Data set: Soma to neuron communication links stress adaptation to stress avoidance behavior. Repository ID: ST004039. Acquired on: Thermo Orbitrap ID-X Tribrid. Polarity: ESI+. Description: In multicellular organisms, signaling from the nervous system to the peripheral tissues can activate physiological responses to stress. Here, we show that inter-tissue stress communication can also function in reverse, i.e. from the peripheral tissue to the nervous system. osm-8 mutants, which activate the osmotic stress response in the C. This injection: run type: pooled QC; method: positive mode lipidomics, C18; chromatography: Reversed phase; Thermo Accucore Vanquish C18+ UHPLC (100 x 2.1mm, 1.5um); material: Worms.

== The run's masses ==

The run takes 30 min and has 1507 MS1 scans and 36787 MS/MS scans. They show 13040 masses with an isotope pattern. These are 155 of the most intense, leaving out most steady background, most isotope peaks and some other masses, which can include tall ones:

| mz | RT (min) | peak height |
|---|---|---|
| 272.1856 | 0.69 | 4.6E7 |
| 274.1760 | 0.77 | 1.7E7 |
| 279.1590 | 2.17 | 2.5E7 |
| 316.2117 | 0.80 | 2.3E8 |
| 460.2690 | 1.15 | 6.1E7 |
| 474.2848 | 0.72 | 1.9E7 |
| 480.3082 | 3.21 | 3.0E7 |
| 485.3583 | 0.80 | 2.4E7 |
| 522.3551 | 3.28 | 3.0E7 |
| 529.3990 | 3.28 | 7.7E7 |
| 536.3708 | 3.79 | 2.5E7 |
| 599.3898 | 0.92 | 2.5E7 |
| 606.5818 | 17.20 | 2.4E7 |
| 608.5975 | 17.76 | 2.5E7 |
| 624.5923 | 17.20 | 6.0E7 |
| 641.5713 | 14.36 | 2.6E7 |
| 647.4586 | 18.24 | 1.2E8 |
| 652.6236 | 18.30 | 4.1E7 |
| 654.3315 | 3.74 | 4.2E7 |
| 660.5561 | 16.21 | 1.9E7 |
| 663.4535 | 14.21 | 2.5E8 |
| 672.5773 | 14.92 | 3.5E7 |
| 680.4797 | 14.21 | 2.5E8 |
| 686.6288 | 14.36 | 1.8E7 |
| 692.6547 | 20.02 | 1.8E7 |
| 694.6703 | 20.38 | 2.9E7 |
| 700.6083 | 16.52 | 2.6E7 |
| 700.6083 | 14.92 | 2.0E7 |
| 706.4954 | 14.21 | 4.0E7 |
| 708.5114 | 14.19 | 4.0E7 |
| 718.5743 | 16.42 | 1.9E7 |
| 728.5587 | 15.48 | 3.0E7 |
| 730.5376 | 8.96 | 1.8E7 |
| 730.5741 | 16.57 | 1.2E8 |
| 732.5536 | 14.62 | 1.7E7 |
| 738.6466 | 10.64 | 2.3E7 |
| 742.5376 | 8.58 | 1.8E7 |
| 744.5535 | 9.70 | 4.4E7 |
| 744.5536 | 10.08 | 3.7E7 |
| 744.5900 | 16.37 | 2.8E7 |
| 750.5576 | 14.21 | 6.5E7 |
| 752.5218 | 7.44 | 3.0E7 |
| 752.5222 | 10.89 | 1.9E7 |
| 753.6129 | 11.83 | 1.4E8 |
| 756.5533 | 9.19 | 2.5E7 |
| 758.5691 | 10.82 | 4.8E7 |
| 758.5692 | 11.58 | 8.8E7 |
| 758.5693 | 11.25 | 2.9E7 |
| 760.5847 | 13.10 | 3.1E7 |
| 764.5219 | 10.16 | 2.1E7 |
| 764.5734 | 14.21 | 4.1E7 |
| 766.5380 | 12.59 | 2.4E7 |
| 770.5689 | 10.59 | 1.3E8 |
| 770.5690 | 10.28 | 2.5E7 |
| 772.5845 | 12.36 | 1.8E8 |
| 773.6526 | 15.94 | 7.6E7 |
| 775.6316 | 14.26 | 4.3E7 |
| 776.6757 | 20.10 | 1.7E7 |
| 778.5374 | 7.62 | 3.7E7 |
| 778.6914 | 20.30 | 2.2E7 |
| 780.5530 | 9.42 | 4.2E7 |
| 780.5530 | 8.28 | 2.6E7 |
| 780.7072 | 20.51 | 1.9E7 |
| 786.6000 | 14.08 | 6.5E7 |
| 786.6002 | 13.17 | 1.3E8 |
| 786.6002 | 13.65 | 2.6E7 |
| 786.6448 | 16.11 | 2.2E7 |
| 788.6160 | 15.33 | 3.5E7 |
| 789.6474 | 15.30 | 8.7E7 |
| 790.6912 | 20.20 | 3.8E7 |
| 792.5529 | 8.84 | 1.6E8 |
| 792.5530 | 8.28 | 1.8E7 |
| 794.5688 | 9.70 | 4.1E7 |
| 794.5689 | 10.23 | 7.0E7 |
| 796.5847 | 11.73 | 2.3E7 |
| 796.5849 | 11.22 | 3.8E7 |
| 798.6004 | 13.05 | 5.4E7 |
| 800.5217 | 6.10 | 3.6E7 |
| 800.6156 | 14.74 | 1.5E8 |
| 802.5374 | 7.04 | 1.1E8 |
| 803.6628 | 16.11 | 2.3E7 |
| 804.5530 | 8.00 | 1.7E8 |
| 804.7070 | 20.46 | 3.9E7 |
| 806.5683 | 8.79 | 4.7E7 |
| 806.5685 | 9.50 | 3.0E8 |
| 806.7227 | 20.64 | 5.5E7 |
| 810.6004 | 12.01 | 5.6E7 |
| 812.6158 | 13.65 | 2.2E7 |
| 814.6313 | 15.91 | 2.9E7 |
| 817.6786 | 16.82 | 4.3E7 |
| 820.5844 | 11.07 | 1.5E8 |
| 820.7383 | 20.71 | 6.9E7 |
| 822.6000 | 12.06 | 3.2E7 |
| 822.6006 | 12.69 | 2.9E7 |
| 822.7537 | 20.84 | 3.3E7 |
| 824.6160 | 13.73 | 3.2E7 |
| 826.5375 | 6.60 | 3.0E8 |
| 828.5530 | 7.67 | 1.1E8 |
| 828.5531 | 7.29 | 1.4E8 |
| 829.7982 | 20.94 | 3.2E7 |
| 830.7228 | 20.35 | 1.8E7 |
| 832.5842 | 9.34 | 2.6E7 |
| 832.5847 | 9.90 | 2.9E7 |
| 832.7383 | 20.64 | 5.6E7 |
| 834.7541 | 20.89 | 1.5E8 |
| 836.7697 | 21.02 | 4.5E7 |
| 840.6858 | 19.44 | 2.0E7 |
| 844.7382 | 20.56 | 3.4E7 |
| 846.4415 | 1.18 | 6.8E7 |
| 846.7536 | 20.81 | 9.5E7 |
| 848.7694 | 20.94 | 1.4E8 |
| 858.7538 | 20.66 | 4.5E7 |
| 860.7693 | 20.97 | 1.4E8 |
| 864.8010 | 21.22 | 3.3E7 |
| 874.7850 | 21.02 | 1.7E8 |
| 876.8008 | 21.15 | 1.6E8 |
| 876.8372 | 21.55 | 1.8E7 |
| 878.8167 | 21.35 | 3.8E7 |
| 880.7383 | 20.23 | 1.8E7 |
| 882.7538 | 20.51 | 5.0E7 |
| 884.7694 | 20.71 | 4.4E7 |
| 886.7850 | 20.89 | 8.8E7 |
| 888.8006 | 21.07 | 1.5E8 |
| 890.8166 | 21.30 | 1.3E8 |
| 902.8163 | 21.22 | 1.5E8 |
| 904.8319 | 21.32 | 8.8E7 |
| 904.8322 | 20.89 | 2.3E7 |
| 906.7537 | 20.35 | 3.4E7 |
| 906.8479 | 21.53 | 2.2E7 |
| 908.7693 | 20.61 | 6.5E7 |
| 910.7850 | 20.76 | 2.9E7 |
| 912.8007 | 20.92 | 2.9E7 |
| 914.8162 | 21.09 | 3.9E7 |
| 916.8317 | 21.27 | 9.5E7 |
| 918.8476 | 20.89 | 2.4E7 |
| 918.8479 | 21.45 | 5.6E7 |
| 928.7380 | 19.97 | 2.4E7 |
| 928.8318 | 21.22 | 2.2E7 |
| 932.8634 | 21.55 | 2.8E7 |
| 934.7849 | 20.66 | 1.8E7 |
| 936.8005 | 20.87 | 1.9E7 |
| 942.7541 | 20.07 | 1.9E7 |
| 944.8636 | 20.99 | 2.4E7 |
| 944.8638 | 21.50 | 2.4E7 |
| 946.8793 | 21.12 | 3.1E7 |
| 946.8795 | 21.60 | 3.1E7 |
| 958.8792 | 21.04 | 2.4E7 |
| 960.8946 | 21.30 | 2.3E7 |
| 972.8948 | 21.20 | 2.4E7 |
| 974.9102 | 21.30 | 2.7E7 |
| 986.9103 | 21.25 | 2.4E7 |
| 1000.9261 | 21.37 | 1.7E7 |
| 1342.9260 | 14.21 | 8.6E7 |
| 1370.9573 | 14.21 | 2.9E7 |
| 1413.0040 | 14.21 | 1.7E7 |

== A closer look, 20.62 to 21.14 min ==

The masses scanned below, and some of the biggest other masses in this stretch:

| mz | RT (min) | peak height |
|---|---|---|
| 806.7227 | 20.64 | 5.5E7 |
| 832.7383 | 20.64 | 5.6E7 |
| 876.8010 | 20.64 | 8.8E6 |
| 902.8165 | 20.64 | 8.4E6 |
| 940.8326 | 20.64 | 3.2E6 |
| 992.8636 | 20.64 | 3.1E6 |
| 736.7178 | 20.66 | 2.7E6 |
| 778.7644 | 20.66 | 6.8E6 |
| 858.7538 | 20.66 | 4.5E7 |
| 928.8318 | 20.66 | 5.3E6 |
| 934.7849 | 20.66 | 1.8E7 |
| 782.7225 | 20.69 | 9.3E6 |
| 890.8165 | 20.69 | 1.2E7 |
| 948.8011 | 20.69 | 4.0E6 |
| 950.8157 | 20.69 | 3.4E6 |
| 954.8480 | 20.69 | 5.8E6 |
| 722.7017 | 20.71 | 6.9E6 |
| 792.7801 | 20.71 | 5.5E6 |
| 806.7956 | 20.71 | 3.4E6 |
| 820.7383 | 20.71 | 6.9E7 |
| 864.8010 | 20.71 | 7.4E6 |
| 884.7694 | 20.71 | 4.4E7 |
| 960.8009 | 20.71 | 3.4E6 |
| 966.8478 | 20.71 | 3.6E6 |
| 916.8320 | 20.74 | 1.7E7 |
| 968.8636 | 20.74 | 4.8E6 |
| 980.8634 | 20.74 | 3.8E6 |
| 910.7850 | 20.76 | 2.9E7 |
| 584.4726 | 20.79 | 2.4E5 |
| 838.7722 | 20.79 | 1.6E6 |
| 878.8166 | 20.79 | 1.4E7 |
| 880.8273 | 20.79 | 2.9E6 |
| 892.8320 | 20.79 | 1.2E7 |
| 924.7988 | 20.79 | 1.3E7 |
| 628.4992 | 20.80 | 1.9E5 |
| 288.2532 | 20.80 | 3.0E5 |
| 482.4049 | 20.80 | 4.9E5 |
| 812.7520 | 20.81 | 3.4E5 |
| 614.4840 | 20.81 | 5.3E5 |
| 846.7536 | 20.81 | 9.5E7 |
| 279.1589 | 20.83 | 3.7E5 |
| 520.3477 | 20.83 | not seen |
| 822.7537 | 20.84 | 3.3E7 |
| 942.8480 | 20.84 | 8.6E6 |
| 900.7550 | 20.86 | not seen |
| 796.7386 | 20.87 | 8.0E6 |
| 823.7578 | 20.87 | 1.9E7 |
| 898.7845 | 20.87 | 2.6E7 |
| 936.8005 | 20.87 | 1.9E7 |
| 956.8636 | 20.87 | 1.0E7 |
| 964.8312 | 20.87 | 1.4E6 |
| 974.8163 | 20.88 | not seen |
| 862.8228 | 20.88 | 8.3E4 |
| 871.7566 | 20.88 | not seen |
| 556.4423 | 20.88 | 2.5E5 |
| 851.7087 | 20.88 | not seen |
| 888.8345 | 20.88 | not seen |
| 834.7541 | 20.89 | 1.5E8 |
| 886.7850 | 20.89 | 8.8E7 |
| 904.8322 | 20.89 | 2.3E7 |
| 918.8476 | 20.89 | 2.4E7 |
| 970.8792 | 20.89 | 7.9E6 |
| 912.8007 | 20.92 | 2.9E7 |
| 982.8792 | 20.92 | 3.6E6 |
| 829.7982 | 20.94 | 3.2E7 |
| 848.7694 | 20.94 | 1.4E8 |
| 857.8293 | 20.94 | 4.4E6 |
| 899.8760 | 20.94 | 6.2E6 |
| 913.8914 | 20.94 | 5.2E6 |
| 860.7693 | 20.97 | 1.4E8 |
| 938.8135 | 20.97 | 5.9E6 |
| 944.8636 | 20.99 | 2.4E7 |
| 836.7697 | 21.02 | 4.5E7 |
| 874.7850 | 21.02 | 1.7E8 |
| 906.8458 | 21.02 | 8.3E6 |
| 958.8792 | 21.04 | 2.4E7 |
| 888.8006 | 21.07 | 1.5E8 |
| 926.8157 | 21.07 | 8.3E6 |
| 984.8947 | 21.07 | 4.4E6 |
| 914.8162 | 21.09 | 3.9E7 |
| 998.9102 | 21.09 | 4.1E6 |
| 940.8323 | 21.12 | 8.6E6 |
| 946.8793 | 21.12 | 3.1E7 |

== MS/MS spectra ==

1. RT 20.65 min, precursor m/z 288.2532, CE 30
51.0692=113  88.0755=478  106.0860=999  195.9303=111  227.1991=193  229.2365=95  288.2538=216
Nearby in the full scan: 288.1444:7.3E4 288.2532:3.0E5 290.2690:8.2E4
Lauryl diethanolamide, CCCCCCCCCCCC(=O)N(CCO)CCO or a close isomer (C16H33NO3, [M+H]+). (p = 0.98). Class: Fatty Acyls.
Annotated peaks:
  88.0755 C4H10NO+
  106.0860 C4H12NO2+
  227.1991 C14H27O2+
  288.2538 C16H34NO3+ precursor
Ranked candidates for C16H33NO3 [M+H]+:
  Lauryl diethanolamide, CCCCCCCCCCCC(=O)N(CCO)CCO: 16%
  other: 84%

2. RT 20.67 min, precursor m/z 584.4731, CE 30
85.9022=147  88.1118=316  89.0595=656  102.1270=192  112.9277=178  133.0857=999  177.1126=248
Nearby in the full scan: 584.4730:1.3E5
Composition C30H66NO9+; not identified further. (p = 0.97). Class: Organooxygen compounds.
Annotated peaks:
  89.0595 C4H9O2+
  133.0857 C6H13O3+
  177.1126 C8H17O4+

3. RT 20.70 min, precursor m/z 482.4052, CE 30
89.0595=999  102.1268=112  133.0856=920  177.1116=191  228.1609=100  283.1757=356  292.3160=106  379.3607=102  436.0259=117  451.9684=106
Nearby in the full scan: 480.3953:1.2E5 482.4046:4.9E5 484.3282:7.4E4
Ion C25H56NO7+, likely [M+NH4]+ of C25H52O7; structure open. (p = 0.91). Class: Organooxygen compounds.
Ranked candidates for C25H52O7 [M+NH4]+:
  CCCCCCCCCCCCCOCCOCCOCCOCCOCCOCCO: 28%
  CCCCCCCCCCCC(C)OCCOCCOCCOCCOCCOCCO (in silico): 6%
  other: 66%

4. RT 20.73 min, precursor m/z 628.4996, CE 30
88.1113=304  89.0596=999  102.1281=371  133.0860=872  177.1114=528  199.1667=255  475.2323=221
Composition C32H70NO10+; not identified further. (p = 0.96). Class: Organooxygen compounds.
Annotated peaks:
  89.0596 C4H9O2+
  133.0860 C6H13O3+
  177.1114 C8H17O4+

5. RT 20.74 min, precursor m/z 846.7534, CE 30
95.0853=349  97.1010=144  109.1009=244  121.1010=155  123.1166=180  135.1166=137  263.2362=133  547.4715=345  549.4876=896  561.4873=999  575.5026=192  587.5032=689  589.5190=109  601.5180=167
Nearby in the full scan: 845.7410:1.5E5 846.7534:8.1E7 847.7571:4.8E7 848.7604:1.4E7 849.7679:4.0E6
triacylglycerol; TG 50:3; C53H96O6; [M+NH4]+.
Annotated peaks:
  95.0853 C7H11+
  97.1010 C7H13+
  109.1009 C8H13+
  121.1010 C9H13+
  123.1166 C9H15+
  135.1166 C10H15+
  263.2362 C18H31O+
  547.4715 C35H63O4+
  549.4876 C35H65O4+
  561.4873 C36H65O4+
  575.5026 C37H67O4+
  587.5032 C38H67O4+
  589.5190 C38H69O4+
  601.5180 C39H69O4+

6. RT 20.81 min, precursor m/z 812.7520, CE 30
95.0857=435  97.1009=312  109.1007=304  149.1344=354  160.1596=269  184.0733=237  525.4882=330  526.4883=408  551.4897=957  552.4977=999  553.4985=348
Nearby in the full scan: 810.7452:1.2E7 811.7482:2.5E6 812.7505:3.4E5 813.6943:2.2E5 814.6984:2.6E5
Best ion formula, uncertain: C50H100NO6+. What was isolated is the M+2 isotope of that ion. (p = 0.53)

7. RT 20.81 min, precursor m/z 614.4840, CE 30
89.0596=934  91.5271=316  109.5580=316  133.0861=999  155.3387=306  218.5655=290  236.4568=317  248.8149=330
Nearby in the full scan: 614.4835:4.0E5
Ion C31H68NO10+, likely [M+NH4]+ of C31H64O10; structure open. (p = 0.72).
Annotated peaks:
  89.0596 C4H9O2+
  133.0861 C6H13O3+
Ranked candidates for C31H64O10 [M+NH4]+:
  CCCCCCCCCCCCCOCCOCCOCCOCCOCCOCCOCCOCCOCCO: 19%
  other: 81%

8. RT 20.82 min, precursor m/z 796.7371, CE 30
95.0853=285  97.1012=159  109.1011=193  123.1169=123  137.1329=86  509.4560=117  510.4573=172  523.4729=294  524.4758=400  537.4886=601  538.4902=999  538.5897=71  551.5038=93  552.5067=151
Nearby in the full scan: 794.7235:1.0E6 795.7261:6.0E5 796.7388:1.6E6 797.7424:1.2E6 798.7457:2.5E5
[M+NH4]+ of TG 46:0, C49H94O6 (rule-based lipid annotation).
Annotated peaks:
  95.0853 C7H11+
  97.1012 C7H13+
  109.1011 C8H13+
  123.1169 C9H15+
  137.1329 C10H17+
  509.4560 C32H61O4+
  538.5897 C36H76NO+
  551.5038 C35H67O4+

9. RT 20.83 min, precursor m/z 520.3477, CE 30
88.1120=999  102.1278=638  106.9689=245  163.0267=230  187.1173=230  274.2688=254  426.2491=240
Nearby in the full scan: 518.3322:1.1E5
Fragments with one fitting formula: 102.1278 C6H16N+, 88.1120 C5H14N+. Formula: undetermined. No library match.

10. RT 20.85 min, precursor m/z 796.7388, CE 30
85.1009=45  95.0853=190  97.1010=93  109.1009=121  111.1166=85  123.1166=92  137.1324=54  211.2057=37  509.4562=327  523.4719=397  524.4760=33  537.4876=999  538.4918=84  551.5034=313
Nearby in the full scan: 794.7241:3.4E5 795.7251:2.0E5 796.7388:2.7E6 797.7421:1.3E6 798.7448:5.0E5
[M+NH4]+ of TG 46:0, C49H94O6 (rule-based lipid annotation).
Annotated peaks:
  85.1009 C6H13+
  95.0853 C7H11+
  97.1010 C7H13+
  109.1009 C8H13+
  111.1166 C8H15+
  123.1166 C9H15+
  137.1324 C10H17+
  509.4562 C32H61O4+
  523.4719 C33H63O4+
  537.4876 C34H65O4+
  551.5034 C35H67O4+

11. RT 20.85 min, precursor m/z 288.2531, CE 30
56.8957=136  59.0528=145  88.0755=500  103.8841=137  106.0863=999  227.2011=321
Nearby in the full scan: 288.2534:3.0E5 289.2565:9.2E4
Lauryl diethanolamide, CCCCCCCCCCCC(=O)N(CCO)CCO or a close isomer (C16H33NO3, [M+H]+). (p = 0.97). Class: Fatty Acyls.
Annotated peaks:
  88.0755 C4H10NO+
  106.0863 C4H12NO2+
Ranked candidates for C16H33NO3 [M+H]+:
  Lauryl diethanolamide, CCCCCCCCCCCC(=O)N(CCO)CCO: 16%
  other: 84%

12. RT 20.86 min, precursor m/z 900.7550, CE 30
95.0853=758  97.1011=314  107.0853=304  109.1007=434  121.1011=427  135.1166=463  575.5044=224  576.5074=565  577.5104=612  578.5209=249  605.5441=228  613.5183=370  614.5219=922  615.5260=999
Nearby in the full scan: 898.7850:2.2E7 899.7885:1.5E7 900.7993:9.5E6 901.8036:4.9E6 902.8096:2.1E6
Fragments with one fitting formula: 135.1166 C10H15+, 121.1011 C9H13+, 109.1007 C8H13+, 107.0853 C8H11+, 97.1011 C7H13+, 95.0853 C7H11+. Formula: undetermined. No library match.

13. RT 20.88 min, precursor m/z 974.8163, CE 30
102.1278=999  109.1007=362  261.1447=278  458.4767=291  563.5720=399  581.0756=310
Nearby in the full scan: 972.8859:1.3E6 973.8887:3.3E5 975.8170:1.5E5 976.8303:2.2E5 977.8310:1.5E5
Best ion formula, uncertain: C63H108NO6+. (p = 0.76).
Annotated peaks:
  102.1278 C6H16N+
  109.1007 C8H13+

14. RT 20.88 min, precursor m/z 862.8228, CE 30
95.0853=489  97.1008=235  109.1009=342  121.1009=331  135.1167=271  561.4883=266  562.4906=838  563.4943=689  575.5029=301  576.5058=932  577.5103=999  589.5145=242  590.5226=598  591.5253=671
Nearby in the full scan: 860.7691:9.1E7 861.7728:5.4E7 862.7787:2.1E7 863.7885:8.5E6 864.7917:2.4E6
Fragments with one fitting formula: 135.1167 C10H15+, 121.1009 C9H13+, 109.1009 C8H13+, 97.1008 C7H13+, 95.0853 C7H11+. Formula: undetermined. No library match.

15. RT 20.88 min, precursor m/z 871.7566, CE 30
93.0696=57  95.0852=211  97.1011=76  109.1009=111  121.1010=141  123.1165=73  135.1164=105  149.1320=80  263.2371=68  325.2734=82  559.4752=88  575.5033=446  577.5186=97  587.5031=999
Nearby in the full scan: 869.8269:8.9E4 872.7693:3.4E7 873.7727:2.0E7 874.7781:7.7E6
Best ion formula, uncertain: C55H100NO6+.

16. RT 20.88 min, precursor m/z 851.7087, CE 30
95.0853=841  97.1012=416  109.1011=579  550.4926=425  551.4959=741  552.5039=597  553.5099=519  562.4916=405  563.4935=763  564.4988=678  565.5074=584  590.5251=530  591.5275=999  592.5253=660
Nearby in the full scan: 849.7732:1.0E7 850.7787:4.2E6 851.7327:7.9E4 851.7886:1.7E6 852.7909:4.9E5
Best ion formula, uncertain: C53H96NaO6+. This scan alone may not settle the call.

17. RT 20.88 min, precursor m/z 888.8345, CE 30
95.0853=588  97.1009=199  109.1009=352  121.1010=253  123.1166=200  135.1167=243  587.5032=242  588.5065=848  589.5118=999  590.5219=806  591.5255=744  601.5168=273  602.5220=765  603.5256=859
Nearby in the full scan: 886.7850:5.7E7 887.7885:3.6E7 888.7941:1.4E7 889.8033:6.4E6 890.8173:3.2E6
Fragments with one fitting formula: 135.1167 C10H15+, 123.1166 C9H15+, 121.1010 C9H13+, 109.1009 C8H13+, 97.1009 C7H13+, 95.0853 C7H11+. Formula: undetermined. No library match.

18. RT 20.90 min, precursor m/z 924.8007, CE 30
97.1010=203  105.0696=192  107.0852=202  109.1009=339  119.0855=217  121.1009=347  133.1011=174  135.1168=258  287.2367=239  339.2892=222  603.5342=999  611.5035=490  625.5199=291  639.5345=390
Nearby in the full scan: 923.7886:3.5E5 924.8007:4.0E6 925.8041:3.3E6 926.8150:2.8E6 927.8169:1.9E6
triacylglycerol; TG 56:6; C59H102O6; [M+NH4]+.
Annotated peaks:
  97.1010 C7H13+
  105.0696 C8H9+
  107.0852 C8H11+
  109.1009 C8H13+
  119.0855 C9H11+
  121.1009 C9H13+
  133.1011 C10H13+
  135.1168 C10H15+
  287.2367 C20H31O+
  339.2892 C21H39O3+
  603.5342 C39H71O4+
  611.5035 C40H67O4+
  639.5345 C42H71O4+

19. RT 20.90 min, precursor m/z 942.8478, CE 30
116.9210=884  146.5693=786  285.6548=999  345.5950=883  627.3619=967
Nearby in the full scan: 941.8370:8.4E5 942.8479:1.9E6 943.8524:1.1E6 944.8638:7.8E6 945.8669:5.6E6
Composition C60H112NO6+; not identified further. This scan alone may not settle the call. Much of the strong signal is not assigned to this ion.

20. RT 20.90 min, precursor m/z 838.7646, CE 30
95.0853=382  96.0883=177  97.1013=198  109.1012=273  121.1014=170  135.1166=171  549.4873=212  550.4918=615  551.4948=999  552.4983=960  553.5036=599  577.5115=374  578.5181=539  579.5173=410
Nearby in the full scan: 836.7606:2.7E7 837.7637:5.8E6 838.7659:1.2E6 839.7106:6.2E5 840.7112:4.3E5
Fragments with one fitting formula: 135.1166 C10H15+, 121.1014 C9H13+, 109.1012 C8H13+, 97.1013 C7H13+, 95.0853 C7H11+. Formula: undetermined. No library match.

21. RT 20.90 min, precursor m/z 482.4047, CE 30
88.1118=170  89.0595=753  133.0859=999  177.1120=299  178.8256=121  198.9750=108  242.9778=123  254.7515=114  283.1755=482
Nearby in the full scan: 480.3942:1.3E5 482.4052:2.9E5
Ion C25H56NO7+, likely [M+NH4]+ of C25H52O7; structure open. (p = 0.92). Class: Organooxygen compounds.
Annotated peaks:
  283.1755 C12H27O7+
Ranked candidates for C25H52O7 [M+NH4]+:
  CCCCCCCCCCCCCOCCOCCOCCOCCOCCOCCO: 28%
  CCCCCCCCCCCC(C)OCCOCCOCCOCCOCCOCCO (in silico): 6%
  other: 66%

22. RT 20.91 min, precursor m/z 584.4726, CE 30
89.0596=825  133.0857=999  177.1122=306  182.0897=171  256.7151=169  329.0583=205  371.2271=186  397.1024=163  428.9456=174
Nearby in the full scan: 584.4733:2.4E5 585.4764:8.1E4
[M+NH4]+ of C30H62O9; a weak lead is CCCCCCCCCCCCCCOCCOCCOCCOCCOCCOCCOCCOCCO or something close to it. (p = 0.58). Class: Organooxygen compounds.
Annotated peaks:
  89.0596 C4H9O2+
  133.0857 C6H13O3+
  177.1122 C8H17O4+
  371.2271 C16H35O9+

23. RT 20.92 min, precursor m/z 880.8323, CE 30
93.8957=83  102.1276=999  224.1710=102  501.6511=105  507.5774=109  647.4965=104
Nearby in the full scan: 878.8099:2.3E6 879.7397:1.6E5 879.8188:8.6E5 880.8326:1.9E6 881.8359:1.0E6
Best ion formula, uncertain: C55H110NO6+. (p = 0.83)

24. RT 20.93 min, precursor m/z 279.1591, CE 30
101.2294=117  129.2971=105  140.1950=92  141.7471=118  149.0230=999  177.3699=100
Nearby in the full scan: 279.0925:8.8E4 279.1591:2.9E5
Composition C16H23O4+; not identified further. (p = 0.98). Class: Benzene and substituted derivatives. This scan alone may not settle the call.
Annotated peaks:
  149.0230 C8H5O3+
Ranked candidates for C16H22O4 [M+H]+:
  Diisobutyl phthalate, CC(C)COC(=O)c1ccccc1C(=O)OCC(C)C: 23%
  Dibutyl phthalate, CCCCOC(=O)c1ccccc1C(=O)OCCCC: 7%
  Octyl hydrogen phthalate, CCCCCCCCOC(=O)c1ccccc1C(=O)O: 7%
  2-Methyl butyl propyl phthalate, CCCOC(=O)c1ccccc1C(=O)OCC(C)CC: 3%
  other: 60%

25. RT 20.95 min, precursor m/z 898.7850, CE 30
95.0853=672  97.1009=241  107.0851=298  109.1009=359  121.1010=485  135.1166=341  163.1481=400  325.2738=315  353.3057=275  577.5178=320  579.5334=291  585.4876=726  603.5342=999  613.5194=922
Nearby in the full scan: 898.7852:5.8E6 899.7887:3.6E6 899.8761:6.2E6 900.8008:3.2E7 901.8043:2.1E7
Ion C57H104NO6+, likely [M+NH4]+ of C57H100O6; structure open. (p = 0.99). Class: Glycerolipids.
Annotated peaks:
  95.0853 C7H11+
  97.1009 C7H13+
  107.0851 C8H11+
  109.1009 C8H13+
  121.1010 C9H13+
  135.1166 C10H15+
  163.1481 C12H19+
  325.2738 C20H37O3+
  577.5178 C37H69O4+
  579.5334 C37H71O4+
  585.4876 C38H65O4+
  603.5342 C39H71O4+
  613.5194 C40H69O4+

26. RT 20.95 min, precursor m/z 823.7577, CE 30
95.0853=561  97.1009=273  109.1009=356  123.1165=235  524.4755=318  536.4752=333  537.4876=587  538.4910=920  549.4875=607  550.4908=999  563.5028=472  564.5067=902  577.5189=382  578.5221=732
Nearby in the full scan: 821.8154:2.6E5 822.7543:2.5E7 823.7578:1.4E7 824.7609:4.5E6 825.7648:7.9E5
Composition C51H100NO6+; not identified further. (p = 0.96) Class: Glycerolipids. What was isolated is the M+1 isotope of that ion.

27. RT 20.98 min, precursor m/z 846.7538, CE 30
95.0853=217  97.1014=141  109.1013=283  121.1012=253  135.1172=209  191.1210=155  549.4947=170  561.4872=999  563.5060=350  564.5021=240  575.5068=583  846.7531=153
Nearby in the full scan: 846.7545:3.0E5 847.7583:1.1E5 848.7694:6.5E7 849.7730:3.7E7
Ion C53H100NO6+, likely [M+NH4]+ of C53H96O6; structure open. (p = 0.98). Class: Glycerolipids.
Annotated peaks:
  95.0853 C7H11+
  97.1014 C7H13+
  109.1013 C8H13+
  121.1012 C9H13+
  135.1172 C10H15+
  561.4872 C36H65O4+
  846.7531 C53H100NO6+ precursor

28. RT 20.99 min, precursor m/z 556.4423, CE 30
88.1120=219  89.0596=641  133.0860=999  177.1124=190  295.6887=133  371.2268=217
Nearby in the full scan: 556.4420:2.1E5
Composition C28H62NO9+; not identified further. (p = 1.00). Class: Organooxygen compounds.
Annotated peaks:
  89.0596 C4H9O2+
  133.0860 C6H13O3+
  177.1124 C8H17O4+
  371.2268 C16H35O9+

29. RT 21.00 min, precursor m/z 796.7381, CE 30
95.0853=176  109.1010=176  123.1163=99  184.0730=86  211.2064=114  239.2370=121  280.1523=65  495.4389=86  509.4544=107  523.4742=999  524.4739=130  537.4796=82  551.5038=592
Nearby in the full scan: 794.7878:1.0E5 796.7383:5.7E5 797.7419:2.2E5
[M+NH4]+ of TG 46:0, C49H94O6 (rule-based lipid annotation).
Annotated peaks:
  95.0853 C7H11+
  109.1010 C8H13+
  123.1163 C9H15+
  239.2370 C16H31O+
  495.4389 C31H59O4+
  509.4544 C32H61O4+
  551.5038 C35H67O4+

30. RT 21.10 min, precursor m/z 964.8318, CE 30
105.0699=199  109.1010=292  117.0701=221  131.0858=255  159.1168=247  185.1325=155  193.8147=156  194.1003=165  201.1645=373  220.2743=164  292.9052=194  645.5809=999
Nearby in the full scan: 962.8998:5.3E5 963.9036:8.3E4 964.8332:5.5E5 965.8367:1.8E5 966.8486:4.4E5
Best ion formula, uncertain: C62H110NO6+.
Annotated peaks:
  105.0699 C8H9+
  109.1010 C8H13+
  117.0701 C9H9+
  131.0858 C10H11+
  159.1168 C12H15+
  185.1325 C14H17+
  645.5809 C42H77O4+

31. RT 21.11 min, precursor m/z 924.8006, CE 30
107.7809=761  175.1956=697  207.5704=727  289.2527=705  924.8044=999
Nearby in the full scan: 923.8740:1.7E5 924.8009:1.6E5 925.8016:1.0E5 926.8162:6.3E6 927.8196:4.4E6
Best ion formula, uncertain: C59H106NO6+. This scan alone may not settle the call. Much of the strong signal is not assigned to this ion.

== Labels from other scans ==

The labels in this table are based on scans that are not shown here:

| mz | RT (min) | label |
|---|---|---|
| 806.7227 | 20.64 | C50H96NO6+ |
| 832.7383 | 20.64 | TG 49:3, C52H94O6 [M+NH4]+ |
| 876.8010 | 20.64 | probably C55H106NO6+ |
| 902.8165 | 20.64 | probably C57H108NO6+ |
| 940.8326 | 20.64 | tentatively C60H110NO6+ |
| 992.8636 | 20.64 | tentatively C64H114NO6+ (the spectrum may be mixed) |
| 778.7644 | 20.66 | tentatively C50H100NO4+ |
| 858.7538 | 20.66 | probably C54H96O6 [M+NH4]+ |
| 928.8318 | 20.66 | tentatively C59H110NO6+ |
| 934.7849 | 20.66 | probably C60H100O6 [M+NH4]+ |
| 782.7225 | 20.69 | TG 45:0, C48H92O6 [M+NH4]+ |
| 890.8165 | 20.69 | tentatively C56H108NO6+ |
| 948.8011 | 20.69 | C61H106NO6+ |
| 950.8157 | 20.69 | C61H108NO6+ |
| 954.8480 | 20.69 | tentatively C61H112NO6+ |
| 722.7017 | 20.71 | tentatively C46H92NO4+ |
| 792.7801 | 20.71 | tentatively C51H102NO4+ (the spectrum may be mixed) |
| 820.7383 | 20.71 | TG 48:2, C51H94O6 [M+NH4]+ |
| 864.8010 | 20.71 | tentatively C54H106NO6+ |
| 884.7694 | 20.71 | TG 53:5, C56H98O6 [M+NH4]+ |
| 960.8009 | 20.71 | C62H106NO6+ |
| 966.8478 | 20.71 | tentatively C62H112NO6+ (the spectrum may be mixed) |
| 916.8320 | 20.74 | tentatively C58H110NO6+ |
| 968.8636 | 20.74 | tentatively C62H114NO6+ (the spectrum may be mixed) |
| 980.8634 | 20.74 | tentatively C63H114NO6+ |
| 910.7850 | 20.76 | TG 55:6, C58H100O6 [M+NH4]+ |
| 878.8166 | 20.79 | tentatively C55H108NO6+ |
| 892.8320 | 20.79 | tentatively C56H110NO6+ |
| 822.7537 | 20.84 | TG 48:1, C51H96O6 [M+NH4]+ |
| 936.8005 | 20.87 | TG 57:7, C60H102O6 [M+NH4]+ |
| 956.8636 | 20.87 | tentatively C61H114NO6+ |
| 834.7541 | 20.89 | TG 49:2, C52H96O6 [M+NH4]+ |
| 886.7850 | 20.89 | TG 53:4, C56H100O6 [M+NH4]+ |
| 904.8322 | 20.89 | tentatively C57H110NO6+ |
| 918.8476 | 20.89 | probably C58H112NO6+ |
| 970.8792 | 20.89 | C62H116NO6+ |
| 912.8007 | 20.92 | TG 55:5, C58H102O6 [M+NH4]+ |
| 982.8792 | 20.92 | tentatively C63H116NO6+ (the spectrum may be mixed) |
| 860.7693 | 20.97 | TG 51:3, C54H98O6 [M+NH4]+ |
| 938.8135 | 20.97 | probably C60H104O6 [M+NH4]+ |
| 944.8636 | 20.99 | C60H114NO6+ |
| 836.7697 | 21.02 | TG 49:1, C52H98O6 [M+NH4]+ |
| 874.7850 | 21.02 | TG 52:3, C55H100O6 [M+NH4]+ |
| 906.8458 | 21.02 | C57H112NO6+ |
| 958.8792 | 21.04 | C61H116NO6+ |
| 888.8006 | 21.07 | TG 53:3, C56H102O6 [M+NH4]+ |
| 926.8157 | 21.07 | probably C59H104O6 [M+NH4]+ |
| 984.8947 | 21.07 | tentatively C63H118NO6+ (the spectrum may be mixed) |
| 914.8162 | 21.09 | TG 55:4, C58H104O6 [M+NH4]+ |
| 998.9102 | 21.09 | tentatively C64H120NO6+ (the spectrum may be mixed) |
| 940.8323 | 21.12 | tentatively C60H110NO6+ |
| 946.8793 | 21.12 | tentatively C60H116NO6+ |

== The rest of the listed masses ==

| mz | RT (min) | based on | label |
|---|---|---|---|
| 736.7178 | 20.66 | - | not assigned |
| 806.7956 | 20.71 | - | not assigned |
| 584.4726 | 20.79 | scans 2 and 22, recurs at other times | tentatively CCCCCCCCCCCCCCOCCOCCOCCOCCOCCOCCOCCOCCO or an isomer, C30H62O9 [M+NH4]+, usually a lab contaminant (perhaps background, or a peak's tail) |
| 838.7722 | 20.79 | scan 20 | not assigned |
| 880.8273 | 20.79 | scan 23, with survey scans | probably an isotope peak of 878.8166, and not the ion that its scan alone suggests |
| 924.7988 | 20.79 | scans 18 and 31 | TG 56:6, C59H102O6 [M+NH4]+ |
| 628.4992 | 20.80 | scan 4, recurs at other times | C32H70NO10+ (perhaps background, or a peak's tail) |
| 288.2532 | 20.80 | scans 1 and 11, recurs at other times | Lauryl diethanolamide or an isomer, C16H33NO3 [M+H]+, usually a lab contaminant (perhaps background, or a peak's tail) |
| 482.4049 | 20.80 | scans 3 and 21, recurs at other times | probably C25H52O7 [M+NH4]+ (perhaps background, or a peak's tail) |
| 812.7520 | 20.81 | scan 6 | perhaps an isotope peak of C50H100NO6+ |
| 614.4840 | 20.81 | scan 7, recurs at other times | probably C31H64O10 [M+NH4]+ (perhaps background, or a peak's tail) |
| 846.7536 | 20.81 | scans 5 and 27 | TG 50:3, C53H96O6 [M+NH4]+ |
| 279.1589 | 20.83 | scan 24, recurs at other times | probably C16H23O4+ (perhaps background, or a peak's tail) |
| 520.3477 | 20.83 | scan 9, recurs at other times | not assigned (perhaps background, or a peak's tail) |
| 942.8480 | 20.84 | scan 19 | probably C60H112NO6+ (the spectrum may be mixed) |
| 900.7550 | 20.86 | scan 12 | not assigned |
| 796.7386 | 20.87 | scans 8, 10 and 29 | TG 46:0, C49H94O6 [M+NH4]+ |
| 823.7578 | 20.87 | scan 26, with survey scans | probably an isotope peak of 822.7537 |
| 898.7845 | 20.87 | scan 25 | probably C57H100O6 [M+NH4]+ |
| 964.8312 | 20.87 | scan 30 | tentatively C62H110NO6+ |
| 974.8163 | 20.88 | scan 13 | tentatively C63H108NO6+ (not in the survey scan, so doubtful) |
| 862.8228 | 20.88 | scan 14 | not assigned |
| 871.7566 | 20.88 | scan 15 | perhaps an isotope peak of C55H100NO6+ (not in the survey scan, so doubtful) |
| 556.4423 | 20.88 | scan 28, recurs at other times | C28H62NO9+ (perhaps background, or a peak's tail) |
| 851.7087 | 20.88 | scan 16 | tentatively C53H96NaO6+ (not in the survey scan, so doubtful) |
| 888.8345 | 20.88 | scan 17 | not assigned |
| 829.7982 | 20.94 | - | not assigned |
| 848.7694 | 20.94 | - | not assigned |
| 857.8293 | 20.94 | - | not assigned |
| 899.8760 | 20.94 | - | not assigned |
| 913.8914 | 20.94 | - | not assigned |